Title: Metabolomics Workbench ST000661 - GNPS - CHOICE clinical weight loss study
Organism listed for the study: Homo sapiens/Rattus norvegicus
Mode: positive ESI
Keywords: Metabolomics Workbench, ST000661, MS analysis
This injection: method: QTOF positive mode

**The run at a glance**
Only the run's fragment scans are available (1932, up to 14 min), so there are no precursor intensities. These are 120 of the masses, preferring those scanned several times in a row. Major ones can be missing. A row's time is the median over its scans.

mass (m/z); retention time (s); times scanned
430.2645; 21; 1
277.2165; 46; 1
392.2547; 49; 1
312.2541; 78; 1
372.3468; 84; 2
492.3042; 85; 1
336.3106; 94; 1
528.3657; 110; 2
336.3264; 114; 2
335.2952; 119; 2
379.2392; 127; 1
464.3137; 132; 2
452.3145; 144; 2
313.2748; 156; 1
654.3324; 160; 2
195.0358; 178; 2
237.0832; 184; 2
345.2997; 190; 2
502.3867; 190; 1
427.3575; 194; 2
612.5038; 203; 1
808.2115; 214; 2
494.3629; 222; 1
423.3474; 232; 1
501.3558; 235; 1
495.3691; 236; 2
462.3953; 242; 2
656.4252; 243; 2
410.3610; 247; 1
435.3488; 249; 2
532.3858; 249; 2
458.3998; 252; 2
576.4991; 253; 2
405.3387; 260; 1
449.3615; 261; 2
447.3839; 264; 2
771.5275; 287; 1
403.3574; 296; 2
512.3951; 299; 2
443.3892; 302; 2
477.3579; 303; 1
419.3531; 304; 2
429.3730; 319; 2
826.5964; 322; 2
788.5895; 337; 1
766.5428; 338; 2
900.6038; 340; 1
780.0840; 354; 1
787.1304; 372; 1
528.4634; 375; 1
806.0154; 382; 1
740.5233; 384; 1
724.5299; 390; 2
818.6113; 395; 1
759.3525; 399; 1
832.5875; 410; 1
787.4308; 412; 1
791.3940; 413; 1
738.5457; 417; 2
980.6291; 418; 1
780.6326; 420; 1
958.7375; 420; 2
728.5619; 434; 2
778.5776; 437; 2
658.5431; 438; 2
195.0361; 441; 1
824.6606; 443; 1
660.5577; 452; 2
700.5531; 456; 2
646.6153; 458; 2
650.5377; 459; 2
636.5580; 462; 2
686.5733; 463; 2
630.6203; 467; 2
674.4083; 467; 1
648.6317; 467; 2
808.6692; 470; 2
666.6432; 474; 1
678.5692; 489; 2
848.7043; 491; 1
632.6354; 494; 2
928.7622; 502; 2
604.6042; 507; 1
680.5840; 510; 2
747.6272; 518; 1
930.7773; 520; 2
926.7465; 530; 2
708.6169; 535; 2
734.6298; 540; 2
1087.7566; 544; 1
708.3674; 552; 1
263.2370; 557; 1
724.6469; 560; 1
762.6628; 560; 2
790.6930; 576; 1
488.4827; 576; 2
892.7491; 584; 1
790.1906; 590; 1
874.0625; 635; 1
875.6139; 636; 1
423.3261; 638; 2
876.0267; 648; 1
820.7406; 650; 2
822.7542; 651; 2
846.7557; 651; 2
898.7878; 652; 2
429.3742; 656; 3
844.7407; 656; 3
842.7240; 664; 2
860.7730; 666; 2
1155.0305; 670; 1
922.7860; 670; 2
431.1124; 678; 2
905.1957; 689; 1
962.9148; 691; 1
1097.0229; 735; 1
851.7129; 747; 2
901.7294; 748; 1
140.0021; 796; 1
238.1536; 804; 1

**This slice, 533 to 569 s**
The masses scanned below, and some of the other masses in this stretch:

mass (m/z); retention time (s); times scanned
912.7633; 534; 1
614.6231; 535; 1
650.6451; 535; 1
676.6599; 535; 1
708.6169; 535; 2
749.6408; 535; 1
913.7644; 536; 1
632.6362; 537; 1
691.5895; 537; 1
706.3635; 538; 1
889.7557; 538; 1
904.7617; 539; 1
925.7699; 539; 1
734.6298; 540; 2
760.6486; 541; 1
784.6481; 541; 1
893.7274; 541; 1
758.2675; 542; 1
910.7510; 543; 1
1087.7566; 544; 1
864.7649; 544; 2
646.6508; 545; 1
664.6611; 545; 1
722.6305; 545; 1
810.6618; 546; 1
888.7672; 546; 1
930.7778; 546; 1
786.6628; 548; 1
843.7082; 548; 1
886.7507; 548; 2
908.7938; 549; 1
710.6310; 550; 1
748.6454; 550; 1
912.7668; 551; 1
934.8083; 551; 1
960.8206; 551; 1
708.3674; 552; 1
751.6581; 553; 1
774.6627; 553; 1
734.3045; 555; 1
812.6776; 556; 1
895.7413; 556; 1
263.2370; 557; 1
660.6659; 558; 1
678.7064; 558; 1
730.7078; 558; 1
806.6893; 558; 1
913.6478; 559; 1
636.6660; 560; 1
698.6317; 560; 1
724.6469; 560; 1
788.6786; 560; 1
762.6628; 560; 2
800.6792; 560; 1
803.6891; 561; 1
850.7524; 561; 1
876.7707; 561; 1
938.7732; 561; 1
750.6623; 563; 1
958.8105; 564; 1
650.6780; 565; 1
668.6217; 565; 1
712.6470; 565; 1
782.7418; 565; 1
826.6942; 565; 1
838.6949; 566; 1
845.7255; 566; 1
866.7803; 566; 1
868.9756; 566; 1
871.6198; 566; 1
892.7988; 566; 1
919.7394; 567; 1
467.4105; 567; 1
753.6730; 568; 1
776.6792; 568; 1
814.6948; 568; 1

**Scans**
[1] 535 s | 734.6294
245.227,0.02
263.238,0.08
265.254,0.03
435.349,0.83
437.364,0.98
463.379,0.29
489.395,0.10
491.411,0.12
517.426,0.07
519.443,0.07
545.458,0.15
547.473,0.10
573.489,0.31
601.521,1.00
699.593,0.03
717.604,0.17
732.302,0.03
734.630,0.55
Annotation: Lipid: TG 42:3 (C45H80O6, [M+NH4]+).
Peak assignments:
- 263.238 C18H31O+
- 435.349 C27H47O4+
- 437.364 C27H49O4+
- 463.379 C29H51O4+
- 489.395 C31H53O4+
- 491.411 C31H55O4+
- 517.426 C33H57O4+
- 519.443 C33H59O4+
- 545.458 C35H61O4+
- 547.473 C35H63O4+
- 573.489 C37H65O4+
- 601.521 C39H69O4+
- 717.604 C45H81O6+
- 734.630 precursor

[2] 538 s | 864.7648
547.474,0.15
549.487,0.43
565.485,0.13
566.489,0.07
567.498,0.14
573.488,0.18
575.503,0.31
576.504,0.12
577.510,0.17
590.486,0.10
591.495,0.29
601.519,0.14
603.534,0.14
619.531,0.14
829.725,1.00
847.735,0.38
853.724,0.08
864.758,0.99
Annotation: Precursor loses NH3 to 847.735, H2O + NH3 to 829.725.

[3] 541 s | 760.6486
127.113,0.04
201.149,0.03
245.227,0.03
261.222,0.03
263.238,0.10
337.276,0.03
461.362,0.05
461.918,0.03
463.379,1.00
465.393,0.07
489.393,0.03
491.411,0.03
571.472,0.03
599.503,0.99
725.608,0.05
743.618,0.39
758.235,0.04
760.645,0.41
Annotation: [M+NH4]+ of TG 44:4, C47H82O6 (rule-based lipid annotation). Only the total of carbons and double bonds is known.
Peak assignments:
- 263.238 C18H31O+
- 461.362 C29H49O4+
- 463.379 C29H51O4+
- 465.393 C29H53O4+
- 599.503 C39H67O4+
- 725.608 C47H81O5+
- 743.618 C47H83O6+
- 760.645 precursor

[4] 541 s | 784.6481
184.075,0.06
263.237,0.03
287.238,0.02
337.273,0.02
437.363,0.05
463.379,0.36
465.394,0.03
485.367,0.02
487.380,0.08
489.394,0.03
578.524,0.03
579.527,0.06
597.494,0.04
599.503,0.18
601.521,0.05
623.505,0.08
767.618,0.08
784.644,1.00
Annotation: triacylglycerol; TG 46:6; C49H82O6; [M+NH4]+. Sum composition; the individual chains are not resolved.
Peak assignments:
- 263.237 C18H31O+
- 287.238 C20H31O+
- 437.363 C27H49O4+
- 463.379 C29H51O4+
- 465.394 C29H53O4+
- 487.380 C31H51O4+
- 489.394 C31H53O4+
- 599.503 C39H67O4+
- 601.521 C39H69O4+
- 623.505 C41H67O4+
- 767.618 C49H83O6+
- 784.644 precursor

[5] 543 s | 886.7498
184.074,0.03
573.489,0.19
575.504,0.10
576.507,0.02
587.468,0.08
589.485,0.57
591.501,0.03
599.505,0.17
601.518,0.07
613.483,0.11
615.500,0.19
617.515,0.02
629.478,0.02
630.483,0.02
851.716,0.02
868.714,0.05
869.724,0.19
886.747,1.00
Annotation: Best ion formula, uncertain: C55H100NO7+.
Peak assignments:
- 573.489 C37H65O4+
- 575.504 C37H67O4+
- 587.468 C37H63O5+
- 589.485 C37H65O5+
- 591.501 C37H67O5+
- 599.505 C39H67O4+
- 601.518 C39H69O4+
- 613.483 C39H65O5+
- 615.500 C39H67O5+
- 869.724 C55H97O7+
- 886.747 precursor

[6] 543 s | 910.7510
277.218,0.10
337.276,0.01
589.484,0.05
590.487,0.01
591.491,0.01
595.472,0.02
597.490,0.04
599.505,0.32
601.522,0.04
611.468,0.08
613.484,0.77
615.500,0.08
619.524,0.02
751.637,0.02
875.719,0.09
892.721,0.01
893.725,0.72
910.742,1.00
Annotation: C57H96O7, [M+NH4]+: TG 54:7;O or an isomer (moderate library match).
Peak assignments:
- 277.218 C18H29O2+
- 599.505 C39H67O4+
- 601.522 C39H69O4+
- 611.468 C39H63O5+
- 613.484 C39H65O5+
- 615.500 C39H67O5+
- 910.742 precursor

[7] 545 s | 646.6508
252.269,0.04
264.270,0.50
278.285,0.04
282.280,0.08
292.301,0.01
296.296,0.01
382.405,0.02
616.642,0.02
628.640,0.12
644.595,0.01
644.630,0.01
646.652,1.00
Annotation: Composition C43H84NO2+; not identified further. Class: Sphingolipids.
Peak assignments:
- 252.269 C17H34N+
- 264.270 C18H34N+
- 278.285 C19H36N+
- 282.280 C18H36NO+
- 616.642 C42H82NO+
- 628.640 C43H82NO+
- 646.652 precursor

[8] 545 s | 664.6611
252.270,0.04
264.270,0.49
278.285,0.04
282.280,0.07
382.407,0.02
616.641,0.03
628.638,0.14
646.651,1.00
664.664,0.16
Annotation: Level 3: Cer 18:1;O2/25:0 | C43H85NO3 | [M+H]+. Double-bond positions are not determined.
Peak assignments:
- 252.270 C17H34N+
- 264.270 C18H34N+
- 278.285 C19H36N+
- 282.280 C18H36NO+
- 628.638 C43H82NO+
- 646.651 C43H84NO2+
- 664.664 precursor

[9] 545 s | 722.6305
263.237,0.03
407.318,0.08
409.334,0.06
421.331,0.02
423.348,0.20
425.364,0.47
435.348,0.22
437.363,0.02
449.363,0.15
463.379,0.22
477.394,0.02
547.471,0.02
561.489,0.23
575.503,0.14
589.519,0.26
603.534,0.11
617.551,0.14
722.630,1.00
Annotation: [M+NH4]+ of TG 41:2, C44H80O6 (rule-based lipid annotation).
Peak assignments:
- 263.237 C18H31O+
- 407.318 C25H43O4+
- 409.334 C25H45O4+
- 421.331 C26H45O4+
- 423.348 C26H47O4+
- 425.364 C26H49O4+
- 435.348 C27H47O4+
- 449.363 C28H49O4+
- 463.379 C29H51O4+
- 477.394 C30H53O4+
- 547.471 C35H63O4+
- 561.489 C36H65O4+
- 575.503 C37H67O4+
- 589.519 C38H69O4+
- 603.534 C39H71O4+
- 617.551 C40H73O4+
- 722.630 precursor

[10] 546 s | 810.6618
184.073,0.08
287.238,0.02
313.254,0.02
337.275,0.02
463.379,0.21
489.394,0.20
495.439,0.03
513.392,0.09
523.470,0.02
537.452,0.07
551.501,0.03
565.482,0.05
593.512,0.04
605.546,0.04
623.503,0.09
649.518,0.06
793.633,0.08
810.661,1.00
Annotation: [M+NH4]+ of TG 48:7, C51H84O6 (rule-based lipid annotation). Sum composition; the individual chains are not resolved.
Peak assignments:
- 287.238 C20H31O+
- 313.254 C22H33O+
- 337.275 C21H37O3+
- 463.379 C29H51O4+
- 489.394 C31H53O4+
- 537.452 C33H61O5+
- 565.482 C35H65O5+
- 623.503 C41H67O4+
- 649.518 C43H69O4+
- 793.633 C51H85O6+
- 810.661 precursor

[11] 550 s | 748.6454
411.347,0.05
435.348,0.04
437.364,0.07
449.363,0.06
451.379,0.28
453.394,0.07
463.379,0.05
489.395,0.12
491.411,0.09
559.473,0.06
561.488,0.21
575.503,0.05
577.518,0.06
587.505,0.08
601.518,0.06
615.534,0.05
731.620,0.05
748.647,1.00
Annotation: Lipid: TG 43:3 (C46H82O6, [M+NH4]+).
Peak assignments:
- 411.347 C25H47O4+
- 435.348 C27H47O4+
- 437.364 C27H49O4+
- 449.363 C28H49O4+
- 451.379 C28H51O4+
- 453.394 C28H53O4+
- 463.379 C29H51O4+
- 489.395 C31H53O4+
- 491.411 C31H55O4+
- 559.473 C36H63O4+
- 561.488 C36H65O4+
- 575.503 C37H67O4+
- 587.505 C38H67O4+
- 601.518 C39H69O4+
- 615.534 C40H71O4+
- 731.620 C46H83O6+
- 748.647 precursor

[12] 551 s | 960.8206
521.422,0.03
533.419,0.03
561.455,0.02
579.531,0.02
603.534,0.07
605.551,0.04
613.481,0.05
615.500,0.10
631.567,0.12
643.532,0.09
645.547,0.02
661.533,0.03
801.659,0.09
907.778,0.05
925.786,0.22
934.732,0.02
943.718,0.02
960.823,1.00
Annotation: Best ion formula, uncertain: C59H108NO8+. The selected precursor is its M+2 isotope peak.

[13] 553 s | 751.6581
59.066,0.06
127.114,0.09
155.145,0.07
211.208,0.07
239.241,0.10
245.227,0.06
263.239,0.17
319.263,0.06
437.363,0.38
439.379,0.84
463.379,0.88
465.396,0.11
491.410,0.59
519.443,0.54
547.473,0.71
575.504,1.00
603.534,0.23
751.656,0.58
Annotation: Best ion formula, uncertain: C45H87N2O6+. Another ion of the same compound would help confirm this.
Peak assignments:
- 245.227 C18H29+
- 263.239 C18H31O+
- 319.263 C21H35O2+
- 437.363 C27H49O4+
- 439.379 C27H51O4+
- 463.379 C29H51O4+
- 465.396 C29H53O4+
- 491.410 C31H55O4+
- 519.443 C33H59O4+
- 547.473 C35H63O4+
- 751.656 precursor

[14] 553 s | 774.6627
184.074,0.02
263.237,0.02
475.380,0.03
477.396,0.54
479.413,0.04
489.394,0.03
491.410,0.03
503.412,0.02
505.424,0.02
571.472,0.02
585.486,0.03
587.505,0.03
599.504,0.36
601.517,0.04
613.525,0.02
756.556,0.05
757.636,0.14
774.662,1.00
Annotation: triacylglycerol; TG 45:4; C48H84O6; [M+NH4]+. Only the total of carbons and double bonds is known.
Peak assignments:
- 263.237 C18H31O+
- 475.380 C30H51O4+
- 477.396 C30H53O4+
- 479.413 C30H55O4+
- 489.394 C31H53O4+
- 491.410 C31H55O4+
- 587.505 C38H67O4+
- 599.504 C39H67O4+
- 757.636 C48H85O6+
- 774.662 precursor

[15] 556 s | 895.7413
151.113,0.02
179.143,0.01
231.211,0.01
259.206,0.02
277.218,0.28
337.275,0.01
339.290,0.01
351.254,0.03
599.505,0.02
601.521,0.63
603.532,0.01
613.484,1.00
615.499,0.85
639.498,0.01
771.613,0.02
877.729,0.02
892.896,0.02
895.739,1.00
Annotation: Best ion formula, uncertain: C55H100NaO7+.
Peak assignments:
- 277.218 C18H29O2+
- 895.739 precursor

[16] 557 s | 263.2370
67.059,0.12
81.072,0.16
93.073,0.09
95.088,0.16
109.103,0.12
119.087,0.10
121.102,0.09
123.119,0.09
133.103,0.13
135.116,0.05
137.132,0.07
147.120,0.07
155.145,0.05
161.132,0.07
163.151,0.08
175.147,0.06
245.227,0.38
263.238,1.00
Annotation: Best ion formula, uncertain: C18H31O+. Possibly formed in the source.

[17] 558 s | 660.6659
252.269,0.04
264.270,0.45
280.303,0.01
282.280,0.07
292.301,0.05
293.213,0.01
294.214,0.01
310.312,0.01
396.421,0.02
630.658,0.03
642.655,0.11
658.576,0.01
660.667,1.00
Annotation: Composition C44H86NO2+; not identified further. Class: Sphingolipids.
Peak assignments:
- 252.269 C17H34N+
- 264.270 C18H34N+
- 282.280 C18H36NO+
- 292.301 C20H38N+
- 630.658 C43H84NO+
- 642.655 C44H84NO+
- 660.667 precursor

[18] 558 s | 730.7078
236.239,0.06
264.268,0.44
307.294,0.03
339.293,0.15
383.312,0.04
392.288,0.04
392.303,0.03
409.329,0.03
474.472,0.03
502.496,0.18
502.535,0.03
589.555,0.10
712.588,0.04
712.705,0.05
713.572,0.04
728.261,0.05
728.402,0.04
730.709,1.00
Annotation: Probably Cer 48:3;O2, C48H91NO3, as [M+H]+.
Peak assignments:
- 236.239 C16H30N+
- 264.268 C18H34N+
- 339.293 C24H37N+•
- 502.535 C35H68N+
- 589.555 C39H73O3+
- 730.709 precursor

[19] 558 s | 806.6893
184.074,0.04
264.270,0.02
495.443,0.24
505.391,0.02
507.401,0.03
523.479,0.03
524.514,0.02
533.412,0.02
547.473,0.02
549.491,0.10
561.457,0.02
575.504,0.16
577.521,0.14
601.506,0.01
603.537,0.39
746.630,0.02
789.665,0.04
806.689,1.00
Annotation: Best ion formula, uncertain: C49H92NO7+.
Peak assignments:
- 264.270 C18H34N+
- 495.443 C31H59O4+
- 505.391 C31H53O5+
- 547.473 C35H63O4+
- 549.491 C35H65O4+
- 575.504 C37H67O4+
- 577.521 C37H69O4+
- 603.537 C39H71O4+
- 789.665 C49H89O7+
- 806.689 precursor

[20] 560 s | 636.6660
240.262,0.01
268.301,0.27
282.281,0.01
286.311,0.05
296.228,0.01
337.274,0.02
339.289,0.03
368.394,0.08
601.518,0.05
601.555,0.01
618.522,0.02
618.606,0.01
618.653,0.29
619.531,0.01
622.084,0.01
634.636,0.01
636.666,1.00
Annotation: Composition C42H86NO2+; not identified further. A better scan would help confirm this.

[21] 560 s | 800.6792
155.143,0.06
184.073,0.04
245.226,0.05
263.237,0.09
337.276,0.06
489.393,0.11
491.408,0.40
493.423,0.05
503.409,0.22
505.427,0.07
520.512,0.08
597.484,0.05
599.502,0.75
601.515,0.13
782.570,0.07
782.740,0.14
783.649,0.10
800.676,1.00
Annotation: Lipid: TG 47:5 (C50H86O6, [M+NH4]+). Only the total of carbons and double bonds is known.
Peak assignments:
- 155.143 C10H19O+
- 245.226 C18H29+
- 263.237 C18H31O+
- 337.276 C21H37O3+
- 489.393 C31H53O4+
- 491.408 C31H55O4+
- 503.409 C32H55O4+
- 505.427 C32H57O4+
- 520.512 C34H66NO2+
- 783.649 C50H87O6+
- 800.676 precursor

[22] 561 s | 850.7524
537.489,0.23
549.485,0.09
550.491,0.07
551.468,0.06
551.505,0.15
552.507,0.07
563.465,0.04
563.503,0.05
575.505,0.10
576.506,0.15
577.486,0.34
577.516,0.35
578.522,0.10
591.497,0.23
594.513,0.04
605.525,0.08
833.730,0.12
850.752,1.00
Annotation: Best ion formula, uncertain: C52H100NO7+.
Peak assignments:
- 537.489 C34H65O4+
- 551.468 C34H63O5+
- 551.505 C35H67O4+
- 563.503 C36H67O4+
- 575.505 C37H67O4+
- 577.486 C36H65O5+
- 591.497 C37H67O5+
- 594.513 C36H68NO5+
- 850.752 precursor

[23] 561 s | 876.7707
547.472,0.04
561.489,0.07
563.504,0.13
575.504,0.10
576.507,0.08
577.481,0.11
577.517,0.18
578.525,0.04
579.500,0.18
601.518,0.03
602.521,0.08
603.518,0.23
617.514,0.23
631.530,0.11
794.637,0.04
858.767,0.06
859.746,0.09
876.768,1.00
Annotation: Best ion formula, uncertain: C54H102NO7+. A better scan would help confirm this.

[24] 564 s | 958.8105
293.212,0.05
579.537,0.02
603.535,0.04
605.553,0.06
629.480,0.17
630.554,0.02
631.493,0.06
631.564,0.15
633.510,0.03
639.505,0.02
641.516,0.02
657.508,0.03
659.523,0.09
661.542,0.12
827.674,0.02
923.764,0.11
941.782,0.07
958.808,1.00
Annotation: Best ion formula, uncertain: C59H108NO8+.
Peak assignments:
- 293.212 C18H29O3+
- 579.537 C37H71O4+
- 603.535 C39H71O4+
- 605.553 C39H73O4+
- 629.480 C39H65O6+
- 631.493 C39H67O6+
- 633.510 C39H69O6+
- 641.516 C41H69O5+
- 657.508 C41H69O6+
- 659.523 C41H71O6+
- 661.542 C41H73O6+
- 827.674 C52H91O7+
- 941.782 C59H105O8+
- 958.808 precursor

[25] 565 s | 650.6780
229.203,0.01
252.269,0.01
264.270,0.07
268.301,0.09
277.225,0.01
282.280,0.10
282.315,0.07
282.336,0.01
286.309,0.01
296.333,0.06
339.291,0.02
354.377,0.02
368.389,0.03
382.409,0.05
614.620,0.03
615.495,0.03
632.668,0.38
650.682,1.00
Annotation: Ion C43H88NO2+, likely [M+H]+ of C43H87NO2; structure open.

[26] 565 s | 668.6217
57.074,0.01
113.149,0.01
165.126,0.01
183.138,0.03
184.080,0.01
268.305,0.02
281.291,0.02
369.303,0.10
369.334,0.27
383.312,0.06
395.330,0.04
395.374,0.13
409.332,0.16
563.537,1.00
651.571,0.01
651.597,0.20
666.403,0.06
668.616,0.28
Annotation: Composition C41H82NO5+; not identified further. A better scan would help confirm this.

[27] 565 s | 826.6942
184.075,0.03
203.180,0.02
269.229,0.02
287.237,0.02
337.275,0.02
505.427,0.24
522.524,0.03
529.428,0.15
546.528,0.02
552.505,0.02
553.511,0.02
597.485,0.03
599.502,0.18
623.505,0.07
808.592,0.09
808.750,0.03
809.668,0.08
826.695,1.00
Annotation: Lipid: TG 49:6 (C52H88O6, [M+NH4]+).
Peak assignments:
- 203.180 C15H23+
- 287.237 C20H31O+
- 337.275 C21H37O3+
- 505.427 C32H57O4+
- 522.524 C34H68NO2+
- 529.428 C34H57O4+
- 546.528 C36H68NO2+
- 599.502 C39H67O4+
- 623.505 C41H67O4+
- 809.668 C52H89O6+
- 826.695 precursor

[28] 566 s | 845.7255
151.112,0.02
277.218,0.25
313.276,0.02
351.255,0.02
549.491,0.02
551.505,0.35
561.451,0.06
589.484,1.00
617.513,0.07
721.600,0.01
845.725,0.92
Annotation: Best ion formula, uncertain: C53H97O7+.
Peak assignments:
- 277.218 C18H29O2+
- 551.505 C35H67O4+
- 561.451 C35H61O5+
- 589.484 C37H65O5+
- 617.513 C39H69O5+
- 845.725 precursor

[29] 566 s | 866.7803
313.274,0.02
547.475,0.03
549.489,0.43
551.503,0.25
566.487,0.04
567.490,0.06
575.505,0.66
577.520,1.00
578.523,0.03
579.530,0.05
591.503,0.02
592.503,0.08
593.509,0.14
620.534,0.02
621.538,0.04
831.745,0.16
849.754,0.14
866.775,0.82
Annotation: Precursor loses NH3 to 849.754, H2O + NH3 to 831.745. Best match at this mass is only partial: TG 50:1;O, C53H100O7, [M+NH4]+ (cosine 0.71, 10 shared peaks).

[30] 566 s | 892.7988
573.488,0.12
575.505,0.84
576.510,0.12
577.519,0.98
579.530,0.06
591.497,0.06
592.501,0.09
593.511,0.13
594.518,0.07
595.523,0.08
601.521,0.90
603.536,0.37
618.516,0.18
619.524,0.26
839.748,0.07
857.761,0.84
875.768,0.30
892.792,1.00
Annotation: Precursor loses H2O + NH3 to 857.761.

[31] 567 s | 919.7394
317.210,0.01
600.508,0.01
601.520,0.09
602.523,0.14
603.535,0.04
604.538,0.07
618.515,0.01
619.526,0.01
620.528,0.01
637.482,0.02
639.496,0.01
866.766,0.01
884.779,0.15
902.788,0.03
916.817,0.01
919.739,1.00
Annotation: Composition C57H100NaO7+; not identified further. Another ion of the same compound would help confirm this.

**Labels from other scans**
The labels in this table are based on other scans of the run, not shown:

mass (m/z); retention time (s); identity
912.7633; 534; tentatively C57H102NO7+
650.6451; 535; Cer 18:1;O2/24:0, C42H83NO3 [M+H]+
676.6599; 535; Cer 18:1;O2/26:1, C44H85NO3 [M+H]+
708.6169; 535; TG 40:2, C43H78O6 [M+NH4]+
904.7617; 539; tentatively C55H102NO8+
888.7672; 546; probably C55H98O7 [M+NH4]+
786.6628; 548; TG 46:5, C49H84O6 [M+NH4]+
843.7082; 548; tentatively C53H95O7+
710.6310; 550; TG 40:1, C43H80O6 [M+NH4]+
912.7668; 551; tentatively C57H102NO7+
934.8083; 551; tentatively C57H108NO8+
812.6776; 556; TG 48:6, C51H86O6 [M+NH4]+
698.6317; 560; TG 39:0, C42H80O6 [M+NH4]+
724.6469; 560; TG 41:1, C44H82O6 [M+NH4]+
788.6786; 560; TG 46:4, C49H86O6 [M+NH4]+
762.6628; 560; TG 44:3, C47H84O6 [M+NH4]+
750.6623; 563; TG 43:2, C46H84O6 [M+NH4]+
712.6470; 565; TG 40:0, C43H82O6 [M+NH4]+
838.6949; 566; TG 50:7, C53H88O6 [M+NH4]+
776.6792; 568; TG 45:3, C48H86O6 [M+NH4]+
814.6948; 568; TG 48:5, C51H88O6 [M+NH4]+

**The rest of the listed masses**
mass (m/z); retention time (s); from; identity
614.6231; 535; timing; probably [M+H-2H2O]+ of the molecule that gives 650.6451 (Cer 18:1;O2/24:0)
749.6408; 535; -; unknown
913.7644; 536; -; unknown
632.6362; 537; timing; probably [M+H-H2O]+ of the molecule that gives 650.6451 (Cer 18:1;O2/24:0)
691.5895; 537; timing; probably [M+H]+ of the molecule that gives 708.6169 (TG 40:2)
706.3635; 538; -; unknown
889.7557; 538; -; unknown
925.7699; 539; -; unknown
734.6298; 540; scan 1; TG 42:3, C45H80O6 [M+NH4]+
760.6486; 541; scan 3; TG 44:4, C47H82O6 [M+NH4]+
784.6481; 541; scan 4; TG 46:6, C49H82O6 [M+NH4]+
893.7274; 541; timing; probably [M+H]+ of the molecule that gives 910.7510 (tentatively TG 54:7;O or an isomer)
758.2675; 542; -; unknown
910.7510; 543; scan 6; tentatively TG 54:7;O or an isomer, C57H96O7 [M+NH4]+
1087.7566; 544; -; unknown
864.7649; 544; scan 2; unknown
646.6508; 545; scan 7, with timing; probably [M+H-H2O]+ of the molecule that gives 664.6611 (Cer 18:1;O2/25:0)
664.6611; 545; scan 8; Cer 18:1;O2/25:0, C43H85NO3 [M+H]+
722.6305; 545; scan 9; TG 41:2, C44H80O6 [M+NH4]+
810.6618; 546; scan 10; TG 48:7, C51H84O6 [M+NH4]+
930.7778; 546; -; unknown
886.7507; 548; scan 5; tentatively C55H100NO7+
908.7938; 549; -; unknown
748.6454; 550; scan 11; TG 43:3, C46H82O6 [M+NH4]+
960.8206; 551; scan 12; perhaps an isotope peak of C59H108NO8+
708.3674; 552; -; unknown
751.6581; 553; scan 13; tentatively C45H87N2O6+
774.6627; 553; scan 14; TG 45:4, C48H84O6 [M+NH4]+
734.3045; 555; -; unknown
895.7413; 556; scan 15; tentatively C55H100NaO7+
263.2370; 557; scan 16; tentatively C18H31O+
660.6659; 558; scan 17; C44H86NO2+
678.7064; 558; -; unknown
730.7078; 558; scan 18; likely Cer 48:3;O2, C48H91NO3 [M+H]+
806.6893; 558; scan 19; tentatively C49H92NO7+
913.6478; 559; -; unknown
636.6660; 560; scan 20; probably C42H86NO2+
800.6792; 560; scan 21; TG 47:5, C50H86O6 [M+NH4]+
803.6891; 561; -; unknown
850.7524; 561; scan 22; tentatively C52H100NO7+
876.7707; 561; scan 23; tentatively C54H102NO7+
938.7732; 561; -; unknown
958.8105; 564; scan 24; tentatively C59H108NO8+
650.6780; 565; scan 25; probably C43H87NO2 [M+H]+
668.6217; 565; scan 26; probably C41H82NO5+
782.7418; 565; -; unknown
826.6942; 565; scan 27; TG 49:6, C52H88O6 [M+NH4]+
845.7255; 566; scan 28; tentatively C53H97O7+
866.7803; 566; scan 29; unknown
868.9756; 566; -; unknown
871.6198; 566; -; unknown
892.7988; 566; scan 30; unknown
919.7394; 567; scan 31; probably C57H100NaO7+
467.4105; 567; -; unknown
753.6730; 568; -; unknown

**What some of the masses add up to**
- At 535 s, 3 masses probably come from one molecule, Cer 18:1;O2/24:0 (C42H83NO3): 650.6451 [M+H]+, 632.6362 [M+H-H2O]+ and 614.6231 [M+H-2H2O]+.
- At 535 s, 2 masses probably come from one molecule, TG 40:2 (C43H78O6): 708.6169 [M+NH4]+ and 691.5895 [M+H]+.
- At 543 s, 2 masses probably come from one molecule, tentatively TG 54:7;O or an isomer (C57H96O7): 910.7510 [M+NH4]+ and 893.7274 [M+H]+.
- At 545 s, 2 masses probably come from one molecule, Cer 18:1;O2/25:0 (C43H85NO3): 664.6611 [M+H]+ and 646.6508 [M+H-H2O]+.